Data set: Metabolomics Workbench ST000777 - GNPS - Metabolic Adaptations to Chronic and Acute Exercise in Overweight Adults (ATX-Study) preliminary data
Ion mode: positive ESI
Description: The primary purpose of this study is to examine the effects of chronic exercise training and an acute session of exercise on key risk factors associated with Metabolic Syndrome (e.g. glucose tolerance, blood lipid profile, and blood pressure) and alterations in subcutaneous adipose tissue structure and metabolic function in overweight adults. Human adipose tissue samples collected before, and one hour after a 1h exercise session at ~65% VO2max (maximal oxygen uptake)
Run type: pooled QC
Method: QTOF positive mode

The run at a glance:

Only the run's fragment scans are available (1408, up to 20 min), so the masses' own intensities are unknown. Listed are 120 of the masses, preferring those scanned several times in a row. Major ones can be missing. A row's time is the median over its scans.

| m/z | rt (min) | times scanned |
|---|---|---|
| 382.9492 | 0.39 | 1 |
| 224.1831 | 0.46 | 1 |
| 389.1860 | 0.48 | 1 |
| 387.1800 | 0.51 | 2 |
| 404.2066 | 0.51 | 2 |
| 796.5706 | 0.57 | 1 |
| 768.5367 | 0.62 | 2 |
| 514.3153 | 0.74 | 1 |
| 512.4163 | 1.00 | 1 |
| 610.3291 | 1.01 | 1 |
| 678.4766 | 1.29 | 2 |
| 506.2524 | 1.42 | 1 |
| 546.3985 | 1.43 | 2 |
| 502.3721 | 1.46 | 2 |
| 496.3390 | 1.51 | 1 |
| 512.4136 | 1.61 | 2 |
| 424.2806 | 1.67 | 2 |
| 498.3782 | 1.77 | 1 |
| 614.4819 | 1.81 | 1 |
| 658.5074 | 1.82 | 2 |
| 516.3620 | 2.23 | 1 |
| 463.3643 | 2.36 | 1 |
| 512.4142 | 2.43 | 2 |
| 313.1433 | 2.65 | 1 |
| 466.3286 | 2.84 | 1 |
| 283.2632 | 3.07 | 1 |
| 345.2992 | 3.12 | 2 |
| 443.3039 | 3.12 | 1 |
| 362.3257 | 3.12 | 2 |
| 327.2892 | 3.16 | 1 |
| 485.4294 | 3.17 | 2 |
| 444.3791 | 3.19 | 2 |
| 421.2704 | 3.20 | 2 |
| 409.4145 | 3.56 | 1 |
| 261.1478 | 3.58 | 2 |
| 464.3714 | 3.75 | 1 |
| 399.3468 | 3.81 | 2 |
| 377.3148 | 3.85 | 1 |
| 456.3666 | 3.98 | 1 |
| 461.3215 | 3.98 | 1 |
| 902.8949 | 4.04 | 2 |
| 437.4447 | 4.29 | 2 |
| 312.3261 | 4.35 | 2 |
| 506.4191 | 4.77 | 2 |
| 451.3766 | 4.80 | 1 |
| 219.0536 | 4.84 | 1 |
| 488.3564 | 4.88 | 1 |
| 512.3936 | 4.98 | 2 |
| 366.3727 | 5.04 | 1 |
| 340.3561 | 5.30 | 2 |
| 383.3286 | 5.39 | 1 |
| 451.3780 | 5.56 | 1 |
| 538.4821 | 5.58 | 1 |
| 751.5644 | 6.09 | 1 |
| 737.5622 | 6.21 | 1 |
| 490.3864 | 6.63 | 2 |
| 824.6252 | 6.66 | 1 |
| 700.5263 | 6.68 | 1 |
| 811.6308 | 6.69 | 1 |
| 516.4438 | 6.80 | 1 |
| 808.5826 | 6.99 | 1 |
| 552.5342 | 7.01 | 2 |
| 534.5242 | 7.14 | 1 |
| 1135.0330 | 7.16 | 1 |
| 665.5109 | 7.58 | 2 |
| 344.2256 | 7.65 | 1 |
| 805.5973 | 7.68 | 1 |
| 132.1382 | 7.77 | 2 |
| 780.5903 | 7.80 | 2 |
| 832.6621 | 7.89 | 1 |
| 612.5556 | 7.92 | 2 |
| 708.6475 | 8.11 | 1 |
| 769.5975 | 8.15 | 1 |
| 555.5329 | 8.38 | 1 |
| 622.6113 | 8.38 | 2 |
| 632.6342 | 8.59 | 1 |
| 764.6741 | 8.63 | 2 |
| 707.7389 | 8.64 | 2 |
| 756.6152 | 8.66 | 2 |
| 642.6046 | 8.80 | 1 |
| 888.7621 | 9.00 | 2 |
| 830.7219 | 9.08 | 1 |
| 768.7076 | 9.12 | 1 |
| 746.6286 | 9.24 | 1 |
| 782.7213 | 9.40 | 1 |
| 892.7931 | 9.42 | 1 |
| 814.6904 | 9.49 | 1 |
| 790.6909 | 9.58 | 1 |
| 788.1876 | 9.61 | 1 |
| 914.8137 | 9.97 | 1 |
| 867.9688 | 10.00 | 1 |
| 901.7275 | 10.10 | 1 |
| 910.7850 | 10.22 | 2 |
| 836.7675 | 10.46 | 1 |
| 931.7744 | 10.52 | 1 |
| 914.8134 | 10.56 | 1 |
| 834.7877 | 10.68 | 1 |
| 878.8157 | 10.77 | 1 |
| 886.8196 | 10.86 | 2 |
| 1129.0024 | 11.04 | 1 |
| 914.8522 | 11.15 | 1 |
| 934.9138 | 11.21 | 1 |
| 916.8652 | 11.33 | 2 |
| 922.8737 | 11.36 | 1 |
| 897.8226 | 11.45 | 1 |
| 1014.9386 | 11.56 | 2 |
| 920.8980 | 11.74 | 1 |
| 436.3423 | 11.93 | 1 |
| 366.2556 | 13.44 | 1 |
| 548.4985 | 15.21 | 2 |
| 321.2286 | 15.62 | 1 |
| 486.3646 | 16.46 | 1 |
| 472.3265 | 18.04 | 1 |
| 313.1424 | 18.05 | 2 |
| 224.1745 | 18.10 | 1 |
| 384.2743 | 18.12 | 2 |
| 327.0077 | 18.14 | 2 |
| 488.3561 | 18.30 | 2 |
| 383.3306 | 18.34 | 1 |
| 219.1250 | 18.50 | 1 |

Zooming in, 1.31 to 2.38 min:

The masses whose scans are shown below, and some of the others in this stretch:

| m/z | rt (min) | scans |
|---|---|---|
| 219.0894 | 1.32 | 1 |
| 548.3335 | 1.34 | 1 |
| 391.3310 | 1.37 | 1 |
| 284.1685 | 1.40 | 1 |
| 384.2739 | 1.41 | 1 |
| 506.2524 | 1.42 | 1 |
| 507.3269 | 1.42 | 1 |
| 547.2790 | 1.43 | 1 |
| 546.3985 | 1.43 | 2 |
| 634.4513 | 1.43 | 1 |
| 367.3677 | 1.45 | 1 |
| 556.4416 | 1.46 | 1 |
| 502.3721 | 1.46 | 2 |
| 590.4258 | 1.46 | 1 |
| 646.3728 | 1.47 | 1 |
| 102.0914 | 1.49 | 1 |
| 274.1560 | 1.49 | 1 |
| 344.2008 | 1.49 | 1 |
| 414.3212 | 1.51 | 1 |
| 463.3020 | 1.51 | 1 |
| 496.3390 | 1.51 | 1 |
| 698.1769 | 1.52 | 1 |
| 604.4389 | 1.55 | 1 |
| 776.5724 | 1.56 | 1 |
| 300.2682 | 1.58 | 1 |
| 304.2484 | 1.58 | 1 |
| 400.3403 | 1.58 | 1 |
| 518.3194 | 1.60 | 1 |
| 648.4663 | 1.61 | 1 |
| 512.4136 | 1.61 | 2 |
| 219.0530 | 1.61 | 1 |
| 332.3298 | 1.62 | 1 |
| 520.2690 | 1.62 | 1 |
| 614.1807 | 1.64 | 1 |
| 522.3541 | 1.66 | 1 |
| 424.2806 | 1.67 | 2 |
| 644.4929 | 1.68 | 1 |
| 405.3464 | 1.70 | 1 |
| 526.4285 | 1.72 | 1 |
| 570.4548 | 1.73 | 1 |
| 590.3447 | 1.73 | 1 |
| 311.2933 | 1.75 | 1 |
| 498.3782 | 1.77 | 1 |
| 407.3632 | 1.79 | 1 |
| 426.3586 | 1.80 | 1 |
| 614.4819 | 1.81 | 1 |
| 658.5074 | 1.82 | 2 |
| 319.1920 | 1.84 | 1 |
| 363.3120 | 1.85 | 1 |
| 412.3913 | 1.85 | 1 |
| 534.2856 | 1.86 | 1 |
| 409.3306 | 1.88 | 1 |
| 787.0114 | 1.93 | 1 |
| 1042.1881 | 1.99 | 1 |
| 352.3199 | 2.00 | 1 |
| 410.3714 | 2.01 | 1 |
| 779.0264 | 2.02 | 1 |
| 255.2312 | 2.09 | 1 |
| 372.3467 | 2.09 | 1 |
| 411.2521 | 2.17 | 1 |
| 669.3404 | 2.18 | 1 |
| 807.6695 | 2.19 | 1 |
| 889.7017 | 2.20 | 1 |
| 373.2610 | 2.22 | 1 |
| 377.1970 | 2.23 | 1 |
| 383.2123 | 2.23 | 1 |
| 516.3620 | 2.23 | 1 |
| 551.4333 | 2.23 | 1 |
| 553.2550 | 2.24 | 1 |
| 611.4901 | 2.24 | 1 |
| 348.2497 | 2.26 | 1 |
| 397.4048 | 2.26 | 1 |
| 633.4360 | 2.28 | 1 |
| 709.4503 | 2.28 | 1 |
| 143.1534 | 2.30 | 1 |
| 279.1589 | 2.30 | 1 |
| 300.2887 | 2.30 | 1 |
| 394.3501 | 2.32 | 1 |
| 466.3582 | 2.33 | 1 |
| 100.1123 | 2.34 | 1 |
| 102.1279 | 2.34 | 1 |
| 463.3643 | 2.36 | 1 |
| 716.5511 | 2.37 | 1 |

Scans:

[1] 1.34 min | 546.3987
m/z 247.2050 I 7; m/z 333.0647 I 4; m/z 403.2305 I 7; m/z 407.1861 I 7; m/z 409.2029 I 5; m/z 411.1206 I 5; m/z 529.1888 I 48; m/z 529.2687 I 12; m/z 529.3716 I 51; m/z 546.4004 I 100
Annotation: Likely formula C29H52O8 ([M+NH4]+, ion C29H56NO8+).

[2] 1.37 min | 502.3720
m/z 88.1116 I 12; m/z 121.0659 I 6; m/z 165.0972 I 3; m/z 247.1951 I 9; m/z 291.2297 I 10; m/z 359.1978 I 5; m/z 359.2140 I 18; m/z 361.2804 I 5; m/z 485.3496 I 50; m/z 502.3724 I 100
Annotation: Neutral losses: NH3 to 485.3496. Fragments with one fitting formula: 121.0659 C8H9O+, 88.1116 C5H14N+.

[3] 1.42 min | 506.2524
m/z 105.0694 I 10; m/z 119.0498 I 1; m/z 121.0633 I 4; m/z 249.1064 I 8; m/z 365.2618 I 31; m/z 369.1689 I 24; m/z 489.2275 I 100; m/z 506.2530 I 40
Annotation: Tentative composition C30H36NO6+. Confidence 0.57.
Assigned peaks: 506.2530 = precursor; 489.2275 = C30H33O6+; 369.1689 = C22H25O5+; 105.0694 = C8H9+

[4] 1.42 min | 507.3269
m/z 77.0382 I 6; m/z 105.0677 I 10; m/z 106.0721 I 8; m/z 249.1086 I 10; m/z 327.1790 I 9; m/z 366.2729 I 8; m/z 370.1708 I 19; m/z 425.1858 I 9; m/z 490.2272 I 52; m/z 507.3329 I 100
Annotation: Tentative composition C27H48NaO7+. This ion alone may not settle the call.

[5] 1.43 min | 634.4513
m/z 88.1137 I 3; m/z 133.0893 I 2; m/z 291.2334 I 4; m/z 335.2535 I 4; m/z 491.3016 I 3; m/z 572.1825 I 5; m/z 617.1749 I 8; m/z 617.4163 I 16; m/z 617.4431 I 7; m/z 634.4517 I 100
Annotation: The ion is C33H64NO10+. This scan alone may not settle the call.

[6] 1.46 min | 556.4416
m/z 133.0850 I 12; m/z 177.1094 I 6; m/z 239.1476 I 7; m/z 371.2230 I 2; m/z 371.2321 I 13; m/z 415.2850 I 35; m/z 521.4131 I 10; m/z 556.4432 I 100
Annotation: The ion is C28H62NO9+. This scan alone may not settle the call.

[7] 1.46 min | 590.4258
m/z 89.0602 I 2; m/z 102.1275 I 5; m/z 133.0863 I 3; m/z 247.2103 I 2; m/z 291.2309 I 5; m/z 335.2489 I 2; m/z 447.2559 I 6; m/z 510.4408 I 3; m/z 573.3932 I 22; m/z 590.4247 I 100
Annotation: Tentative composition C31H60NO9+. This scan alone may not settle the call.

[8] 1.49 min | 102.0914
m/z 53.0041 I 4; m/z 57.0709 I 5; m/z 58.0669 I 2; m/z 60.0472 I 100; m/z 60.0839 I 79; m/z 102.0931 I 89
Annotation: Tentative composition C5H12NO+.

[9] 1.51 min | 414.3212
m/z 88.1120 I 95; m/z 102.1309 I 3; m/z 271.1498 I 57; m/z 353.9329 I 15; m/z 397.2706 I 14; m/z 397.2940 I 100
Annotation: The ion is C23H44NO5+. This scan alone may not settle the call. Confidence 0.97.
Assigned peaks: 397.2940 = C23H41O5+

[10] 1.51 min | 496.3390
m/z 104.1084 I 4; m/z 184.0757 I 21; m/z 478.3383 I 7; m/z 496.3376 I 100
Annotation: The ion is C24H51NO7P+. Confidence 0.97. Likely class: Glycerophospholipids. This scan alone may not settle the call.
Assigned peaks: 496.3376 = precursor; 184.0757 = C12H10NO+

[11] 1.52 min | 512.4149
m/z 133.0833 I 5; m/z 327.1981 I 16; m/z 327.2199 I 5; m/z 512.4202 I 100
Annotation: The ion is C26H58NO8+. This scan alone may not settle the call.

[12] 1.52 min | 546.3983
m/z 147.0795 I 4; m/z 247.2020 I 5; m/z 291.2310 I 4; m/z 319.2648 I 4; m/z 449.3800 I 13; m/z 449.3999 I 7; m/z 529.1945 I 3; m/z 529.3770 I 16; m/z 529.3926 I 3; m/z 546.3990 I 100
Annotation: The ion is C29H56NO8+. This scan alone may not settle the call.

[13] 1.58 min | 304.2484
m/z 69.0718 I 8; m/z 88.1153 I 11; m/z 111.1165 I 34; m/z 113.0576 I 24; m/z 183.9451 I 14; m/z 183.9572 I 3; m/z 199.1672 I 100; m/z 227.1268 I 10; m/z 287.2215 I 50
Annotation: Neutral losses: NH3 to 287.2215. Fragments with one fitting formula: 111.1165 C8H15+.

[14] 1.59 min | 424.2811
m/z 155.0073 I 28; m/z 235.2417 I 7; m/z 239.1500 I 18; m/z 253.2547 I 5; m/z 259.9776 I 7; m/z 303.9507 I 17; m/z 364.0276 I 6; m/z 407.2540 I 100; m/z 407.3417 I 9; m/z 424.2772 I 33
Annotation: Neutral losses: NH3 to 407.2540. Tentative formulas, best first: C20H43NO6P+, score 0.61. Under C20H43NO6P+: assigned ions: 407.2540 C20H40O6P+, 253.2547 C17H33O+, 235.2417 C17H31+.

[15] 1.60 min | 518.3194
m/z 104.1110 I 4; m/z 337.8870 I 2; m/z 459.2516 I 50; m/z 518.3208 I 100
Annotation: Probably LPC 16:0, C24H50NO7P, as [M+Na]+. Confidence 0.78.
Assigned peaks: 518.3208 = precursor; 459.2516 = C21H41NaO7P+

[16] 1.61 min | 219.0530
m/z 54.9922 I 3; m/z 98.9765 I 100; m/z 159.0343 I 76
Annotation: Likely metal adduct ion. Confidence 0.60.

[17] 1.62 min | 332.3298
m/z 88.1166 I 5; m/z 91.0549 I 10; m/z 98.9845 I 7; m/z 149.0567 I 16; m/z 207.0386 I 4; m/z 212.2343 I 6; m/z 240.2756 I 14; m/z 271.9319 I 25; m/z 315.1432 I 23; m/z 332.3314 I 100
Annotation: Tentative composition C23H42N+. This scan alone may not settle the call.

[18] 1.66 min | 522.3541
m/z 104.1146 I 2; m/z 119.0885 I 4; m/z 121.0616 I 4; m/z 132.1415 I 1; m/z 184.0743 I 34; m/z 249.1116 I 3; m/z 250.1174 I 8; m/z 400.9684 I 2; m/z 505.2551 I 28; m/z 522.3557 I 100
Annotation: Tentative composition C26H53NO7P+.

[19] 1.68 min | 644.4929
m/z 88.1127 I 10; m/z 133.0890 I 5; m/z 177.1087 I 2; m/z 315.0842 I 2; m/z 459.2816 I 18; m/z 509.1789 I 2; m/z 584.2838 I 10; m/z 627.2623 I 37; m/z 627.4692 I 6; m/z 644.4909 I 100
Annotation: Tentative composition C32H70NO11+.

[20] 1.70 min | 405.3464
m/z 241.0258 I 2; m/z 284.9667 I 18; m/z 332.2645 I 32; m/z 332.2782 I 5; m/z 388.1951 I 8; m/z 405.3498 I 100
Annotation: The ion is C25H45N2O2+. This scan alone may not settle the call.

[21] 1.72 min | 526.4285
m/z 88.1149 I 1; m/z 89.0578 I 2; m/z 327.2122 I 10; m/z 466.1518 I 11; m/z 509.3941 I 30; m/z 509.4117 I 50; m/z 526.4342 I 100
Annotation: Tentative composition C27H60NO8+. This scan alone may not settle the call.

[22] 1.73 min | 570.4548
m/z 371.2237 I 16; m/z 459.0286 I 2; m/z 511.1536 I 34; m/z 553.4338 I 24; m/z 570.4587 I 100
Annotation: Tentative composition C29H64NO9+. This scan alone may not settle the call.

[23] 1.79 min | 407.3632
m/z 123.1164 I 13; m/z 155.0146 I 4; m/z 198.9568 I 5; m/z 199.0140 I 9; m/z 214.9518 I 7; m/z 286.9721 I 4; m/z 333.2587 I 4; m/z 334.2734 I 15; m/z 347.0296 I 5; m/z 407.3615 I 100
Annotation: Fragments with one fitting formula: 123.1164 C9H15+.

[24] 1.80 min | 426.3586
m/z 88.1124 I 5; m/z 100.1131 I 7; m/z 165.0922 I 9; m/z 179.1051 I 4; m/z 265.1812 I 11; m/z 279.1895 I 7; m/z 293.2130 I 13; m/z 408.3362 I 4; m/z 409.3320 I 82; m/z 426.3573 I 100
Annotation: Neutral losses: NH3 to 409.3320. Tentative formulas, best first: C25H48NO4+, score 0.71. Under C25H48NO4+: assigned product ions: 409.3320 C25H45O4+, 165.0922 C10H13O2+.

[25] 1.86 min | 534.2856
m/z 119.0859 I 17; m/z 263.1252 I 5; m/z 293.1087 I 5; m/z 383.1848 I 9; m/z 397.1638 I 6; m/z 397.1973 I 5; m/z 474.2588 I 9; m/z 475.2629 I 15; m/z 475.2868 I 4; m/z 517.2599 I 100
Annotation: Neutral losses: NH3 to 517.2599. Fragments with one fitting formula: 119.0859 C9H11+.

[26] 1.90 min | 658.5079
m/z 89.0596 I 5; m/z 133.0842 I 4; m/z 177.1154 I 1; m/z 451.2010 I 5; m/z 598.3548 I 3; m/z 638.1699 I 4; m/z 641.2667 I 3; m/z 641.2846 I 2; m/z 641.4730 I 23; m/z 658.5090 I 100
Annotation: Tentative composition C33H72NO11+. The call may need more than this one scan.

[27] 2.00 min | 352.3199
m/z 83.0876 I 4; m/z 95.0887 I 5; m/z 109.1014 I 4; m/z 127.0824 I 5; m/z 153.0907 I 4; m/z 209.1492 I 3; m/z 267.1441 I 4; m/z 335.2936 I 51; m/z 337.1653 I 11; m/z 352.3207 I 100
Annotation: Tentative composition C22H42NO2+. Confidence 0.81.
Assigned peaks: 352.3207 = precursor; 335.2936 = C22H39O2+; 153.0907 = C9H13O2+; 109.1014 = C8H13+

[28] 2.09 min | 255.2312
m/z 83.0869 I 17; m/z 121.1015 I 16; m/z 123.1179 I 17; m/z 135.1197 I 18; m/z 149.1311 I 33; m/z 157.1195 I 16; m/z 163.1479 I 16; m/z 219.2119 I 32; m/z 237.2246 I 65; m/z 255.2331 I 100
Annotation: The ion is C16H31O2+.

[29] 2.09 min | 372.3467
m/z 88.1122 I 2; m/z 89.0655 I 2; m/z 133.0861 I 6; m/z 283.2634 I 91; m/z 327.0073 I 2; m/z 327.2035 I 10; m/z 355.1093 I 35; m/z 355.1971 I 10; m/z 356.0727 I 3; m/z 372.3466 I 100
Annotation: The ion is C22H46NO3+. Confidence 0.97.
Assigned peaks: 372.3466 = precursor; 283.2634 = C18H35O2+

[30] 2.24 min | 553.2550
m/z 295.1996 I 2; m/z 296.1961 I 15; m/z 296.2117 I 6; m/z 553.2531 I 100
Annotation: Likely formula C33H38O6 ([M+Na]+, ion C33H38NaO6+). This ion alone may not settle the call. Confidence 0.76.

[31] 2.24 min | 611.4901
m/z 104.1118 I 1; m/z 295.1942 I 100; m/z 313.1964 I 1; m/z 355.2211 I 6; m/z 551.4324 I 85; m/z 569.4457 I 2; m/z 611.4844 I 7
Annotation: Best formula C35H67N2O4P as [M+H]+; not identified further.
Assigned peaks: 551.4324 = C32H60N2O3P+

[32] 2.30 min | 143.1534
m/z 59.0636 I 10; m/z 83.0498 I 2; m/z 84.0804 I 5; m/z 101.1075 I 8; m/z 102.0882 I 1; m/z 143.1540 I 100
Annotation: Likely formula C8H18N2 ([M+H]+, ion C8H19N2+).

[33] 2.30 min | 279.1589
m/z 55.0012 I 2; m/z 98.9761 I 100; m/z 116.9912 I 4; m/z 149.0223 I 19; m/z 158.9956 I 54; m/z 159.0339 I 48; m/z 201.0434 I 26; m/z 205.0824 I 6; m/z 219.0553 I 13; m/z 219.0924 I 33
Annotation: Reads as calcium adduct ion (CaC10H27N2O4+). Confidence 0.73.

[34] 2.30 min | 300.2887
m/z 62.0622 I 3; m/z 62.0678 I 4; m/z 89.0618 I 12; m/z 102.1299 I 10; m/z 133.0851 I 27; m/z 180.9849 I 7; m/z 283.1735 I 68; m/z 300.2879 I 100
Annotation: Tentative composition C18H38NO2+.

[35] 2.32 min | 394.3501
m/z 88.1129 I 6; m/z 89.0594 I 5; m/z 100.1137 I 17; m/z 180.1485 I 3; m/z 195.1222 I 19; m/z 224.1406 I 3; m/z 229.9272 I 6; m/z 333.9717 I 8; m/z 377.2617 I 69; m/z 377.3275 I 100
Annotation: Fragments with one fitting formula: 89.0594 C4H9O2+, 88.1129 C5H14N+.

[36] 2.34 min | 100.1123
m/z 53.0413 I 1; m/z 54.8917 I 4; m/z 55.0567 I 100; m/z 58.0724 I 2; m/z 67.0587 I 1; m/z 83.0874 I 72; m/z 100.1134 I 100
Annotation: The ion is C6H14N+.

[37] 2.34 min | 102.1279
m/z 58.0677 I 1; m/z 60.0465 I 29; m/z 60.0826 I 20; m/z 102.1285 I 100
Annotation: Tentative composition C6H16N+.

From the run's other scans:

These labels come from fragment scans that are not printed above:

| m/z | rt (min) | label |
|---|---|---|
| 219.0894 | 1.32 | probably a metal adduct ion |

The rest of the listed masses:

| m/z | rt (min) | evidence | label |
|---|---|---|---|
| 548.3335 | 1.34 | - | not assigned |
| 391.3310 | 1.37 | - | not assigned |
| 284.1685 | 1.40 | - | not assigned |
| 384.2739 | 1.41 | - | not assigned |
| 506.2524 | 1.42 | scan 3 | tentatively C30H36NO6+ |
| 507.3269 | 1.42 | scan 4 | tentatively C27H48NaO7+ |
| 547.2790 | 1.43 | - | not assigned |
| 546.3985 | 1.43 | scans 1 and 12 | probably C29H52O8 [M+NH4]+, in a PEG-type series, so probably a contaminant |
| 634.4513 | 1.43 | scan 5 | probably C33H64NO10+, in a PEG-type series, so probably a contaminant |
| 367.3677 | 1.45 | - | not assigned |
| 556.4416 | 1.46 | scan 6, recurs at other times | probably C28H62NO9+ (perhaps background, or a peak's tail) |
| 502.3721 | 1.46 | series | likely an ethoxylated polymer, in a series 44.026 Da apart in neutral mass |
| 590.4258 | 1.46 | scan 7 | tentatively C31H60NO9+, in a PEG-type series, so probably a contaminant |
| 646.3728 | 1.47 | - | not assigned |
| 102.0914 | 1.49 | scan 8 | tentatively C5H12NO+ |
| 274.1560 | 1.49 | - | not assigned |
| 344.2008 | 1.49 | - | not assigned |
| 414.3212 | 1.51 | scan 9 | probably C23H44NO5+ |
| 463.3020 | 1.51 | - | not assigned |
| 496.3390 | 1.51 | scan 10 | probably C24H51NO7P+ |
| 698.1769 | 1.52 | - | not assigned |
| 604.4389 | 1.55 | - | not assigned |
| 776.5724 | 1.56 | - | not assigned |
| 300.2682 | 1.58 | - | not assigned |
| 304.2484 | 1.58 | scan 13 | not assigned |
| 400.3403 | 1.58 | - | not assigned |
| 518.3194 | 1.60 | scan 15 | likely LPC 16:0, C24H50NO7P [M+Na]+ |
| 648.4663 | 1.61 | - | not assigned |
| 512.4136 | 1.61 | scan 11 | probably C26H58NO8+ |
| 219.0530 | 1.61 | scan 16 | probably a metal adduct ion |
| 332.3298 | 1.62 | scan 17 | tentatively C23H42N+ |
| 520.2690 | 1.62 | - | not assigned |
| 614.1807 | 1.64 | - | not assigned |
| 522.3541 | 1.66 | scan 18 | tentatively C26H53NO7P+ |
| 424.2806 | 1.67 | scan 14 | not assigned |
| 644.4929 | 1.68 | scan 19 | tentatively C32H70NO11+ |
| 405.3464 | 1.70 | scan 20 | probably C25H45N2O2+ |
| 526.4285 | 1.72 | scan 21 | tentatively C27H60NO8+ |
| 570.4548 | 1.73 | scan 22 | tentatively C29H64NO9+ |
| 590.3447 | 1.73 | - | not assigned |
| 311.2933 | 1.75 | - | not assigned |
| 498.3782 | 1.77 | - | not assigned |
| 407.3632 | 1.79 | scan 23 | not assigned |
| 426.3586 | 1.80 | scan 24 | not assigned |
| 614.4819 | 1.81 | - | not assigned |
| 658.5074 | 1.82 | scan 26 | tentatively C33H72NO11+ |
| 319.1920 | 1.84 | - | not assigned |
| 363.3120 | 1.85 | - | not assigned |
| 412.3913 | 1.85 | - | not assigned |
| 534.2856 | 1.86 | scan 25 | not assigned |
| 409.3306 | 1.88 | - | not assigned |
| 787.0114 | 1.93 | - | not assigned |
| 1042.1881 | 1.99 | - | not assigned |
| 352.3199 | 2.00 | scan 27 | tentatively C22H42NO2+ |
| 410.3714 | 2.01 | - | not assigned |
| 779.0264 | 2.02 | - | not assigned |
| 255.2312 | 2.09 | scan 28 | probably C16H31O2+ |
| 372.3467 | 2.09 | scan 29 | C22H46NO3+ |
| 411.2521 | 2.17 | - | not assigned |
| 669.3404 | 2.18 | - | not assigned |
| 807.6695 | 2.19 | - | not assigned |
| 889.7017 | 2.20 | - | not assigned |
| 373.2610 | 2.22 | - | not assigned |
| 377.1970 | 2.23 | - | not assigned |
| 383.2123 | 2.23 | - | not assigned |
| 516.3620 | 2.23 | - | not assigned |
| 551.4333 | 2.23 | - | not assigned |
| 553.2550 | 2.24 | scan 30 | probably C33H38O6 [M+Na]+ |
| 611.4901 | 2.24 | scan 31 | probably C35H67N2O4P [M+H]+ |
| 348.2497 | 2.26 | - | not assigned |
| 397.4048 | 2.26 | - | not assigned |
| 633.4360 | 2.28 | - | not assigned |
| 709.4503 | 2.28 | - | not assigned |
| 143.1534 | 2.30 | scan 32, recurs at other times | probably C8H18N2 [M+H]+ (perhaps background, or a peak's tail) |
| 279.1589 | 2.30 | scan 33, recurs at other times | probably a calcium adduct ion (perhaps background, or a peak's tail) |
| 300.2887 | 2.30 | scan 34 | tentatively C18H38NO2+ |
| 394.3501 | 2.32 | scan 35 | not assigned |
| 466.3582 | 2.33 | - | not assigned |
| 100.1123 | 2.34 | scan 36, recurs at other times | probably C6H14N+ (perhaps background, or a peak's tail) |
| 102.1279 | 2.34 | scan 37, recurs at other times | tentatively C6H16N+ (perhaps background, or a peak's tail) |
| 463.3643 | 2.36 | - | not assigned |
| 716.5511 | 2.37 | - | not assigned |